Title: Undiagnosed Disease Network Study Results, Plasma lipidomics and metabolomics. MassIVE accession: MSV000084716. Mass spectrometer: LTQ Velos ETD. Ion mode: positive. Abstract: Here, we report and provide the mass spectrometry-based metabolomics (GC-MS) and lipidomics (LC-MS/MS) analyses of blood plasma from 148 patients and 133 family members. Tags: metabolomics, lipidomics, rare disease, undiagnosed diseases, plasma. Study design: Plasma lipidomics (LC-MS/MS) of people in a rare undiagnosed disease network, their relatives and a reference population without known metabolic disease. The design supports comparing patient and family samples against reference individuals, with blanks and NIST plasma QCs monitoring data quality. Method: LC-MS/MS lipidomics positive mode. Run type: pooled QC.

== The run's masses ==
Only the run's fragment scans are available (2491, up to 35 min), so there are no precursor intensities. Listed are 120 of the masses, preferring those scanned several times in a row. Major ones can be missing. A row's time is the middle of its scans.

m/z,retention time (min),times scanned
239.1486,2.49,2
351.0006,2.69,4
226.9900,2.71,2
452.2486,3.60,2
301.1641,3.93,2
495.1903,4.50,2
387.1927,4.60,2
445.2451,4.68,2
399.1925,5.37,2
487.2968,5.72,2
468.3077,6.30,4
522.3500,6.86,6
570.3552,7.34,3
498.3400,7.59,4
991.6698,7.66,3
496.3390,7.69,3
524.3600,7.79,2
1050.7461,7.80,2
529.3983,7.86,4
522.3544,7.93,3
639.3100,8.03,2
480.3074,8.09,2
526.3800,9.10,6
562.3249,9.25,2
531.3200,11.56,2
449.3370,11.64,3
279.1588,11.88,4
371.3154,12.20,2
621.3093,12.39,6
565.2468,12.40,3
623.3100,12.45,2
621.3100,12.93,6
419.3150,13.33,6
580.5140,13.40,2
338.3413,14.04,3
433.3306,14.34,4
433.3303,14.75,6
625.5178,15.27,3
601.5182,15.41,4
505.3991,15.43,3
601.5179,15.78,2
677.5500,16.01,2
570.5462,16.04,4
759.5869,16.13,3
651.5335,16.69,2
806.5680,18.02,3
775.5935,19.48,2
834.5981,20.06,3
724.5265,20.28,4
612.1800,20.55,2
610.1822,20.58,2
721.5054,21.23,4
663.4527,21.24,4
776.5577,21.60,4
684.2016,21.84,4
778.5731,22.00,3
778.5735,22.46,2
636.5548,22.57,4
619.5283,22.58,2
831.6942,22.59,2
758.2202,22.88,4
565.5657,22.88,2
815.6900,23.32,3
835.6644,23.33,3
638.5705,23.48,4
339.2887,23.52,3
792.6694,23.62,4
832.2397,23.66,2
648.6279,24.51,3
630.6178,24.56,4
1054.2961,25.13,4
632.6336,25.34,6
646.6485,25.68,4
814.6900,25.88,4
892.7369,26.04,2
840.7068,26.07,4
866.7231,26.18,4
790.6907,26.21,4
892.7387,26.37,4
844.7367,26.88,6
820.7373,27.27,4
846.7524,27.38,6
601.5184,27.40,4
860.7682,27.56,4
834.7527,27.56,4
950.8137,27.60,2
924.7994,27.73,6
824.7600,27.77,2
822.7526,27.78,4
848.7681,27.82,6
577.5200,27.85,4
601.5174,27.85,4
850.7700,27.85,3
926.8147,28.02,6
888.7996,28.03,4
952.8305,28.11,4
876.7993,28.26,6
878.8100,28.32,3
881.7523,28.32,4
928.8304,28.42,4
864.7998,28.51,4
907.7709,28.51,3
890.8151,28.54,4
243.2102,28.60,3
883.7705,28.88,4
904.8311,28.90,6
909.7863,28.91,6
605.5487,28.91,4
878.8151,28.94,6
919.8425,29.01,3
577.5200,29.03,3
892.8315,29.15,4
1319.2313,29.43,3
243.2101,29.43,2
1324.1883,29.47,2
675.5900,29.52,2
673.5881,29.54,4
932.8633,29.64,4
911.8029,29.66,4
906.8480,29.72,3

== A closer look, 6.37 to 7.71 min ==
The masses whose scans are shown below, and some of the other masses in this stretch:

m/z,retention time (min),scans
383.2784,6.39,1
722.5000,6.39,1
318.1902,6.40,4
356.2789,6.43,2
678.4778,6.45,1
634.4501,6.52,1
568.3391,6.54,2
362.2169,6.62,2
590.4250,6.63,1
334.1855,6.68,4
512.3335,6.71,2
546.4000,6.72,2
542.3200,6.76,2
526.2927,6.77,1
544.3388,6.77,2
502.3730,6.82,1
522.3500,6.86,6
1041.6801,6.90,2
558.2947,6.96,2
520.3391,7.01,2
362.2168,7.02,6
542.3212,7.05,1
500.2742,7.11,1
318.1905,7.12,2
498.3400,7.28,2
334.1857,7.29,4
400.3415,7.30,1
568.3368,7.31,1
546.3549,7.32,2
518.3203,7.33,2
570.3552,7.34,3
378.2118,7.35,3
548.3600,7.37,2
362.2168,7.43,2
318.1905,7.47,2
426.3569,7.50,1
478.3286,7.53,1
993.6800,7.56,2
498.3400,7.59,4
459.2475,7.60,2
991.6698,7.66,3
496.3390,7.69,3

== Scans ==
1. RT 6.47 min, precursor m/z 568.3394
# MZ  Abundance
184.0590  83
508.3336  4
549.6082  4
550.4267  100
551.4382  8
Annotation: Best ion formula, uncertain: C30H51NO7P+. A better scan would help confirm this. Some main peaks are unassigned, so the spectrum may be mixed.

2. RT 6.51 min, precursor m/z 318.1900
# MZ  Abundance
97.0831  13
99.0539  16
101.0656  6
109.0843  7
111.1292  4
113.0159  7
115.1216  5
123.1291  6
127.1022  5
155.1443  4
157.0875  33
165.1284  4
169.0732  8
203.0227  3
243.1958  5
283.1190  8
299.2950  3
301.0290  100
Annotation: The ion is C15H28NO6+. A better scan would help confirm this.

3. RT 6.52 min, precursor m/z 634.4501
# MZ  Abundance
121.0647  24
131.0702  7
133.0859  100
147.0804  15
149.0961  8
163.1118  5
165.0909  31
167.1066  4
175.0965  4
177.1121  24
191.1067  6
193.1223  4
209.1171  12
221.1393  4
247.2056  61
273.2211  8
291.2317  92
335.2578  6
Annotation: Tentatively Nonoxynol-9, CCCCCCCCCc1ccc(OCCOCCOCCOCCOCCOCCOCCOCCOCCO)cc1 (C33H60O10, [M+NH4]+). Confidence 0.52.
Peak assignments:
335.2578 = C21H35O3+
291.2317 = C19H31O2+
273.2211 = C19H29O+
247.2056 = C17H27O+
209.1171 = C12H17O3+
193.1223 = C12H17O2+
191.1067 = C12H15O2+
177.1121 = C8H17O4+
165.0909 = C10H13O2+
163.1118 = C11H15O+
149.0961 = C10H13O+
147.0804 = C10H11O+
133.0859 = C6H13O3+
131.0702 = C6H11O3+
121.0647 = C8H9O+
Structure candidates for C33H60O10 [M+NH4]+, most likely first:
0.52 Nonoxynol-9, CCCCCCCCCc1ccc(OCCOCCOCCOCCOCCOCCOCCOCCOCCO)cc1
0.07 CCC(C)CCC(CC)c1ccc(OCCOCCOCCOCCOCCOCCOCCOCCOCCO)cc1
0.06 CCC(C)CC(C)(CC)c1ccc(OCCOCCOCCOCCOCCOCCOCCOCCOCCO)cc1
0.05 CCCCCCC(C)(C)c1ccc(OCCOCCOCCOCCOCCOCCOCCOCCOCCO)cc1
0.30 none of these

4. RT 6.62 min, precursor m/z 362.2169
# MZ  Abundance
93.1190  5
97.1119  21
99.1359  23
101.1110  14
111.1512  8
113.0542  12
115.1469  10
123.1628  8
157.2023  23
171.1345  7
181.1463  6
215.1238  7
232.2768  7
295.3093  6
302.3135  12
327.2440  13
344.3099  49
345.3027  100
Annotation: The ion is C17H32NO7+. A better scan would help confirm this. Some main peaks are unassigned, so the spectrum may be mixed.

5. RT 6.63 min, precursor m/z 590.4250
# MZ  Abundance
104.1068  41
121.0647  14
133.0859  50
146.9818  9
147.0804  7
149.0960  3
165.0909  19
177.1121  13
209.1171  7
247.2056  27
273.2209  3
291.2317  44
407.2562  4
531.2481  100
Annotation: The ion is C31H60NO9+. Confidence 0.98. Likely class: Phenol ethers.
Peak assignments:
291.2317 = C19H31O2+
247.2056 = C17H27O+
209.1171 = C12H17O3+
165.0909 = C10H13O2+
147.0804 = C10H11O+
121.0647 = C8H9O+

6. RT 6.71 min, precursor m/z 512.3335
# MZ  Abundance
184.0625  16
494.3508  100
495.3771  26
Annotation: The ion is C24H51NO8P+. A better scan would help confirm this. Some main peaks are unassigned, so the spectrum may be mixed.

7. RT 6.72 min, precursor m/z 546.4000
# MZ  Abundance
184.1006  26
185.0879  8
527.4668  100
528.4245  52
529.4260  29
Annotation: Best ion formula, uncertain: C29H56NO8+. A better scan would help confirm this. Some main peaks are unassigned, so the spectrum may be mixed.

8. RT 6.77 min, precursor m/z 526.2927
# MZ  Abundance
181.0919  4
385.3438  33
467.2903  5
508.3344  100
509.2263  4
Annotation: Best ion formula, uncertain: C30H36N7O2+. A better scan would help confirm this.

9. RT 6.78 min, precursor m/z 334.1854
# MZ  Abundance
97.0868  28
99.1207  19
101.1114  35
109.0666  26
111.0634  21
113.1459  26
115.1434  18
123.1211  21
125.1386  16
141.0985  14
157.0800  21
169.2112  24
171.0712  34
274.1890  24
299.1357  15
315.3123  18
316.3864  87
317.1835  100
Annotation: Best ion formula, uncertain: C15H28NO7+. A better scan would help confirm this.

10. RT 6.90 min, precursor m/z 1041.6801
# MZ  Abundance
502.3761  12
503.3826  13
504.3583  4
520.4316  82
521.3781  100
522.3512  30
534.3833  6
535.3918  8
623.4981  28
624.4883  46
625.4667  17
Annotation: Best ion formula, uncertain: C52H101N2O14P2+. What was isolated is the M+2 isotope of that ion.

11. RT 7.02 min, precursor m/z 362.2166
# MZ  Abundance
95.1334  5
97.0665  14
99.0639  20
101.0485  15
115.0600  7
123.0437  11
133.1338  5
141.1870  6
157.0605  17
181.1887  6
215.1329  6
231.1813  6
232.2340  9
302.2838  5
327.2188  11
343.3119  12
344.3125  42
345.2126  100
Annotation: Best ion formula, uncertain: C17H32NO7+.

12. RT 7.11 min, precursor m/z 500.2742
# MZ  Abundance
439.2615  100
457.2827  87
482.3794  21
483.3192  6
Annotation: The ion is C23H44NNaO7P+. A better scan would help confirm this.

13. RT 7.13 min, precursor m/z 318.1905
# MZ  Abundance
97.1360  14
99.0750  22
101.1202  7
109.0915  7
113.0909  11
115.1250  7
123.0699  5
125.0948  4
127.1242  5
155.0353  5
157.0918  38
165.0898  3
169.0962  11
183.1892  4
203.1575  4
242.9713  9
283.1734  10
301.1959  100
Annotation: The ion is C15H28NO6+. A better scan would help confirm this. Some main peaks are unassigned, so the spectrum may be mixed.

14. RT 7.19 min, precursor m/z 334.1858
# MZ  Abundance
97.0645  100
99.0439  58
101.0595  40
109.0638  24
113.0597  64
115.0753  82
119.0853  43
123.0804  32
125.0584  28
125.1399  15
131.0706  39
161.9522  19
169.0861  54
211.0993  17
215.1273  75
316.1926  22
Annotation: C15H28NO7+; most likely C15H24O7 as [M+NH4]+. No structure assigned. A better scan would help confirm this. Confidence 0.73.
Peak assignments:
215.1273 = C11H19O4+
169.0861 = C9H13O3+
131.0706 = C6H11O3+
123.0804 = C8H11O+
119.0853 = C9H11+
115.0753 = C6H11O2+
113.0597 = C6H9O2+
109.0638 = C7H9O+
101.0595 = C5H9O2+
99.0439 = C5H7O2+
97.0645 = C6H9O+

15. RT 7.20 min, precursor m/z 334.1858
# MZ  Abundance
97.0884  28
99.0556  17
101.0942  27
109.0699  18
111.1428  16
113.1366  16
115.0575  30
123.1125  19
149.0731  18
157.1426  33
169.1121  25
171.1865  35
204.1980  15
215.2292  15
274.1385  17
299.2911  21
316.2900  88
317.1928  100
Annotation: Best ion formula, uncertain: C15H28NO7+. A better scan would help confirm this.

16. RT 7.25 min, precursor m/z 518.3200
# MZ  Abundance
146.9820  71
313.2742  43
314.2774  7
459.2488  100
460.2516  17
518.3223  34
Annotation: A weak lead: LPC 16:0, C24H50NO7P, [M+Na]+. Confidence 0.64.
Peak assignments:
518.3223 = C24H50NNaO7P+ (precursor)
459.2488 = C21H41NaO7P+ loss of C3H9N
313.2742 = C19H37O3+
146.9820 = C2H5NaO4P+

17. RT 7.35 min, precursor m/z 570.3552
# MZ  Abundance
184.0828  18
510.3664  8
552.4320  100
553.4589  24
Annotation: The ion is C30H53NO7P+. A better scan would help confirm this. Some main peaks are unassigned, so the spectrum may be mixed.

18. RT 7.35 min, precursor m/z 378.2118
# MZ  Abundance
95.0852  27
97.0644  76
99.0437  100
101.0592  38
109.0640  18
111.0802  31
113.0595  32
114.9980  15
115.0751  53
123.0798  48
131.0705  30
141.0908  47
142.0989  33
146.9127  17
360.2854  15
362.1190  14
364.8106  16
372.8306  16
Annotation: Best ion formula, uncertain: C17H32NO8+. The call may need more than this one scan. Confidence 0.62.
Peak assignments:
141.0908 = C8H13O2+
131.0705 = C6H11O3+
123.0798 = C8H11O+
115.0751 = C6H11O2+
113.0595 = C6H9O2+
111.0802 = C7H11O+
109.0640 = C7H9O+
101.0592 = C5H9O2+
99.0437 = C5H7O2+
97.0644 = C6H9O+
95.0852 = C7H11+

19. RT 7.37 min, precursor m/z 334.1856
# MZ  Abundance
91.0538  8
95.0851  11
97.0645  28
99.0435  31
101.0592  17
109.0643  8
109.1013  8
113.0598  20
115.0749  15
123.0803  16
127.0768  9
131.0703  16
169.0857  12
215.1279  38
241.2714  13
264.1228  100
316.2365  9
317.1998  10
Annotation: Best ion formula, uncertain: C15H28NO7+. Confidence 0.54.
Peak assignments:
264.1228 = C14H18NO4+
215.1279 = C11H19O4+
169.0857 = C9H13O3+
131.0703 = C6H11O3+
123.0803 = C8H11O+
115.0749 = C6H11O2+
113.0598 = C6H9O2+
109.1013 = C8H13+
109.0643 = C7H9O+
101.0592 = C5H9O2+
99.0435 = C5H7O2+
97.0645 = C6H9O+
95.0851 = C7H11+
91.0538 = C7H7+

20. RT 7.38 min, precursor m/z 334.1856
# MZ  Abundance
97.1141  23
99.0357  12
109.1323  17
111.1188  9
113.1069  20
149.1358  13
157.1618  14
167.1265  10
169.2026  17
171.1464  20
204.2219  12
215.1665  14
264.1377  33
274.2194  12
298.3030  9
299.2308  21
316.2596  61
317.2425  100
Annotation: The ion is C15H28NO7+. A better scan would help confirm this.

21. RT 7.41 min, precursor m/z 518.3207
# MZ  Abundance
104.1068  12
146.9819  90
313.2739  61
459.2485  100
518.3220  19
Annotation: A weak lead: LPC 16:0, C24H50NO7P, [M+Na]+. Confidence 0.64.
Peak assignments:
518.3220 = C24H50NNaO7P+ (precursor)
459.2485 = C21H41NaO7P+ loss of C3H9N
313.2739 = C19H37O3+
146.9819 = C2H5NaO4P+
104.1068 = C5H14NO+

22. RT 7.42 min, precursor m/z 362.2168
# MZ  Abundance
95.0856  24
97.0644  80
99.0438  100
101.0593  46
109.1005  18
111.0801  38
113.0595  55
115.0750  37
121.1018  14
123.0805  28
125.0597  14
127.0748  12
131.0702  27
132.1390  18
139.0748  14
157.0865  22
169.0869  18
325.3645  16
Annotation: C17H32NO7+; most likely C17H28O7 as [M+NH4]+. No structure assigned. Confidence 0.78.
Peak assignments:
157.0865 = C8H13O3+
139.0748 = C8H11O2+
131.0702 = C6H11O3+
127.0748 = C7H11O2+
125.0597 = C7H9O2+
123.0805 = C8H11O+
121.1018 = C9H13+
115.0750 = C6H11O2+
113.0595 = C6H9O2+
111.0801 = C7H11O+
109.1005 = C8H13+
101.0593 = C5H9O2+
99.0438 = C5H7O2+
97.0644 = C6H9O+
95.0856 = C7H11+

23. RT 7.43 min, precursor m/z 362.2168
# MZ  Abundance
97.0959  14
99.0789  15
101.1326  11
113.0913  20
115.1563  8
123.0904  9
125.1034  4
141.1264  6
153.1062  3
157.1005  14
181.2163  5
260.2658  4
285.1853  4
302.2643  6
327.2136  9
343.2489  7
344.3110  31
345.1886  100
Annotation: The ion is C17H32NO7+. A better scan would help confirm this.

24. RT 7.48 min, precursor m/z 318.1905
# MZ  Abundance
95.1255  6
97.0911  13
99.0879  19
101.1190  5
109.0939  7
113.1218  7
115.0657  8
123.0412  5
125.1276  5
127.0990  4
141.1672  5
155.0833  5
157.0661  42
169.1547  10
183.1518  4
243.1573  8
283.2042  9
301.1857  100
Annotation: The ion is C15H28NO6+. A better scan would help confirm this.

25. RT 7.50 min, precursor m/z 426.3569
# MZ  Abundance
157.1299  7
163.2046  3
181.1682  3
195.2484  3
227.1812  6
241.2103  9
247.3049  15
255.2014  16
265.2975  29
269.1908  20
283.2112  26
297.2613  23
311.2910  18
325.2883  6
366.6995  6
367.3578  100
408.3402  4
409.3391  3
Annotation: Best ion formula, uncertain: C25H48NO4+.

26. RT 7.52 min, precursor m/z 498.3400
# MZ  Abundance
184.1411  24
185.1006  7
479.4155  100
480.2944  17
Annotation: Best ion formula, uncertain: C27H48NO7+. A better scan would help confirm this. Some main peaks are unassigned, so the spectrum may be mixed.

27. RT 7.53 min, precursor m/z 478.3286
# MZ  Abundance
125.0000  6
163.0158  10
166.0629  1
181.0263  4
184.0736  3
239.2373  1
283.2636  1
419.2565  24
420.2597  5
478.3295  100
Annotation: Probably LPC O-16:2, C24H48NO6P, as [M+H]+. Confidence 0.74.
Peak assignments:
478.3295 = C24H49NO6P+ (precursor)
419.2565 = C21H40O6P+ loss of C3H9N
283.2636 = C18H35O2+
239.2373 = C16H31O+
184.0736 = C5H15NO4P+
181.0263 = C5H10O5P+
163.0158 = C5H8O4P+
125.0000 = C2H6O4P+

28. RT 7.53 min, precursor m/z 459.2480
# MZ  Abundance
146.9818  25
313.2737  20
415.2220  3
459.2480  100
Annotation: [M+Na]+ of C21H41O7P; a weak lead is C=COP(=O)(O)OCC(O)COC(=O)CCCCCCCCCCCCCCC or something close to it. Confidence 0.51.
Peak assignments:
459.2480 = C21H41NaO7P+ (precursor)
415.2220 = C19H37NaO6P+ loss of C2H4O
313.2737 = C19H37O3+
146.9818 = C2H5NaO4P+
Structure candidates for C21H41O7P [M+Na]+, most likely first:
0.25 C=COP(=O)(O)OCC(O)COC(=O)CCCCCCCCCCCCCCC
0.10 CCCCCCCCCCCCCCCC(=O)OCC(O)COP1(=O)OCCO1 (in silico)
0.65 none of these

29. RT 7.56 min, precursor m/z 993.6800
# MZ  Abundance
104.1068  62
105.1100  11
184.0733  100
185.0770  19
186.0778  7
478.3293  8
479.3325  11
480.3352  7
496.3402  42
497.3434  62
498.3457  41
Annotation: Best ion formula, uncertain: C48H101N2O14P2+. What was isolated is the M+2 isotope of that ion. Confidence 0.50.

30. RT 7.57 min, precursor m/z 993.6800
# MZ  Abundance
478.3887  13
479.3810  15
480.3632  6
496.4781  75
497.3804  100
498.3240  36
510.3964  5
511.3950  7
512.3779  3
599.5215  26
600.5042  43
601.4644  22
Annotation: Best ion formula, uncertain: C48H101N2O14P2+. What was isolated is the M+2 isotope of that ion. Confidence 0.65.

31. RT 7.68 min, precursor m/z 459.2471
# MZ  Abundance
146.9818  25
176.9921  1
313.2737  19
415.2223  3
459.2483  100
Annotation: [M+Na]+ of C21H41O7P; a weak lead is C=COP(=O)(O)OCC(O)COC(=O)CCCCCCCCCCCCCCC or something close to it. Confidence 0.51.
Peak assignments:
459.2483 = C21H41NaO7P+ (precursor)
415.2223 = C19H37NaO6P+ loss of C2H4O
313.2737 = C19H37O3+
146.9818 = C2H5NaO4P+
Structure candidates for C21H41O7P [M+Na]+, most likely first:
0.25 C=COP(=O)(O)OCC(O)COC(=O)CCCCCCCCCCCCCCC
0.10 CCCCCCCCCCCCCCCC(=O)OCC(O)COP1(=O)OCCO1 (in silico)
0.65 none of these

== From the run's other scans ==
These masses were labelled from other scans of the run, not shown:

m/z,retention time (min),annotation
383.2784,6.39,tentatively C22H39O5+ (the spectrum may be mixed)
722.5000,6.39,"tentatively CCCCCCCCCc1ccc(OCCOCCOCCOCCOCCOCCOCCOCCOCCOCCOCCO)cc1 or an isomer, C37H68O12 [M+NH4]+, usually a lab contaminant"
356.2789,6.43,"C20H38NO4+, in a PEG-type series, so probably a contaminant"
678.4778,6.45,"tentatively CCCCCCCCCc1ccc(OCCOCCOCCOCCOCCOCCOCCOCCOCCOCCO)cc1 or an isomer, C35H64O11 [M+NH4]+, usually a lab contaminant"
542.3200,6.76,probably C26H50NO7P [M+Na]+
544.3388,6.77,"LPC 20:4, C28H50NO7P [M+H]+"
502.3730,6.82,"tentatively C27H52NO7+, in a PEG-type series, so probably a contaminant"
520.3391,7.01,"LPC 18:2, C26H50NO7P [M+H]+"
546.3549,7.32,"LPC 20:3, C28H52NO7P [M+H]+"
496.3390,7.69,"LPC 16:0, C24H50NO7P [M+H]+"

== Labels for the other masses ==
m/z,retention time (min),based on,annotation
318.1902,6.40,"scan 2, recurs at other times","probably C15H28NO6+ (perhaps background, or a peak's tail)"
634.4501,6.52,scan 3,"tentatively Nonoxynol-9, C33H60O10 [M+NH4]+, usually a lab contaminant"
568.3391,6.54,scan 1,tentatively C30H51NO7P+ (the spectrum may be mixed)
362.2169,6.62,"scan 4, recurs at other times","probably C17H32NO7+ (the spectrum may be mixed) (perhaps background, or a peak's tail)"
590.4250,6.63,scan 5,"C31H60NO9+, in a PEG-type series, so probably a contaminant"
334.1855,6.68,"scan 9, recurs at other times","tentatively C15H28NO7+ (perhaps background, or a peak's tail)"
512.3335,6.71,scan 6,probably C24H51NO8P+ (the spectrum may be mixed)
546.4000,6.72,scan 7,"tentatively C29H56NO8+ (the spectrum may be mixed), in a PEG-type series, so probably a contaminant"
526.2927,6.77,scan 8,tentatively C30H36N7O2+
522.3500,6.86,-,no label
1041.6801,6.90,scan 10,perhaps an isotope peak of C52H101N2O14P2+
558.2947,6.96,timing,probably [M+K]+ of the molecule that gives 520.3391 (LPC 18:2)
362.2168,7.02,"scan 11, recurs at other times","tentatively C17H32NO7+ (perhaps background, or a peak's tail)"
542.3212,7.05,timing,probably [M+Na]+ of the molecule that gives 520.3391 (LPC 18:2)
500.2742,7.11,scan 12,probably C23H44NNaO7P+
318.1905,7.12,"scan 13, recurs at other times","probably C15H28NO6+ (the spectrum may be mixed) (perhaps background, or a peak's tail)"
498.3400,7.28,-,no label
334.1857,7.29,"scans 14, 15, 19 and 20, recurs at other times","probably C15H24O7 [M+NH4]+ (perhaps background, or a peak's tail)"
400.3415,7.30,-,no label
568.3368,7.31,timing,probably [M+Na]+ of the molecule that gives 546.3549 (LPC 20:3)
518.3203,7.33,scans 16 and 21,"tentatively LPC 16:0, C24H50NO7P [M+Na]+"
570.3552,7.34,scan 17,probably C30H53NO7P+ (the spectrum may be mixed)
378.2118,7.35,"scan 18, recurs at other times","tentatively C17H32NO8+ (perhaps background, or a peak's tail)"
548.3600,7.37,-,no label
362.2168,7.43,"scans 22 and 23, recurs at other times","probably C17H28O7 [M+NH4]+ (perhaps background, or a peak's tail)"
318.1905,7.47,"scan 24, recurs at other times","probably C15H28NO6+ (perhaps background, or a peak's tail)"
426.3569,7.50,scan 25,tentatively C25H48NO4+
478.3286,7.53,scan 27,"likely LPC O-16:2, C24H48NO6P [M+H]+"
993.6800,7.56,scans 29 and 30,perhaps an isotope peak of C48H101N2O14P2+
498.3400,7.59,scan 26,tentatively C27H48NO7+ (the spectrum may be mixed)
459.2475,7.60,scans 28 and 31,"tentatively C=COP(=O)(O)OCC(O)COC(=O)CCCCCCCCCCCCCCC or an isomer, C21H41O7P [M+Na]+"
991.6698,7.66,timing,probably [2M+H]+ of the molecule that gives 496.3390 (LPC 16:0)

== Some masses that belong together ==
- At 7.01 min, 3 masses probably come from one molecule, LPC 18:2 (C26H50NO7P): 520.3391 [M+H]+, 542.3212 [M+Na]+ and 558.2947 [M+K]+.
- At 7.32 min, 2 masses probably come from one molecule, LPC 20:3 (C28H52NO7P): 546.3549 [M+H]+ and 568.3368 [M+Na]+.
- At 7.69 min, 2 masses probably come from one molecule, LPC 16:0 (C24H50NO7P): 496.3390 [M+H]+ and 991.6698 [2M+H]+.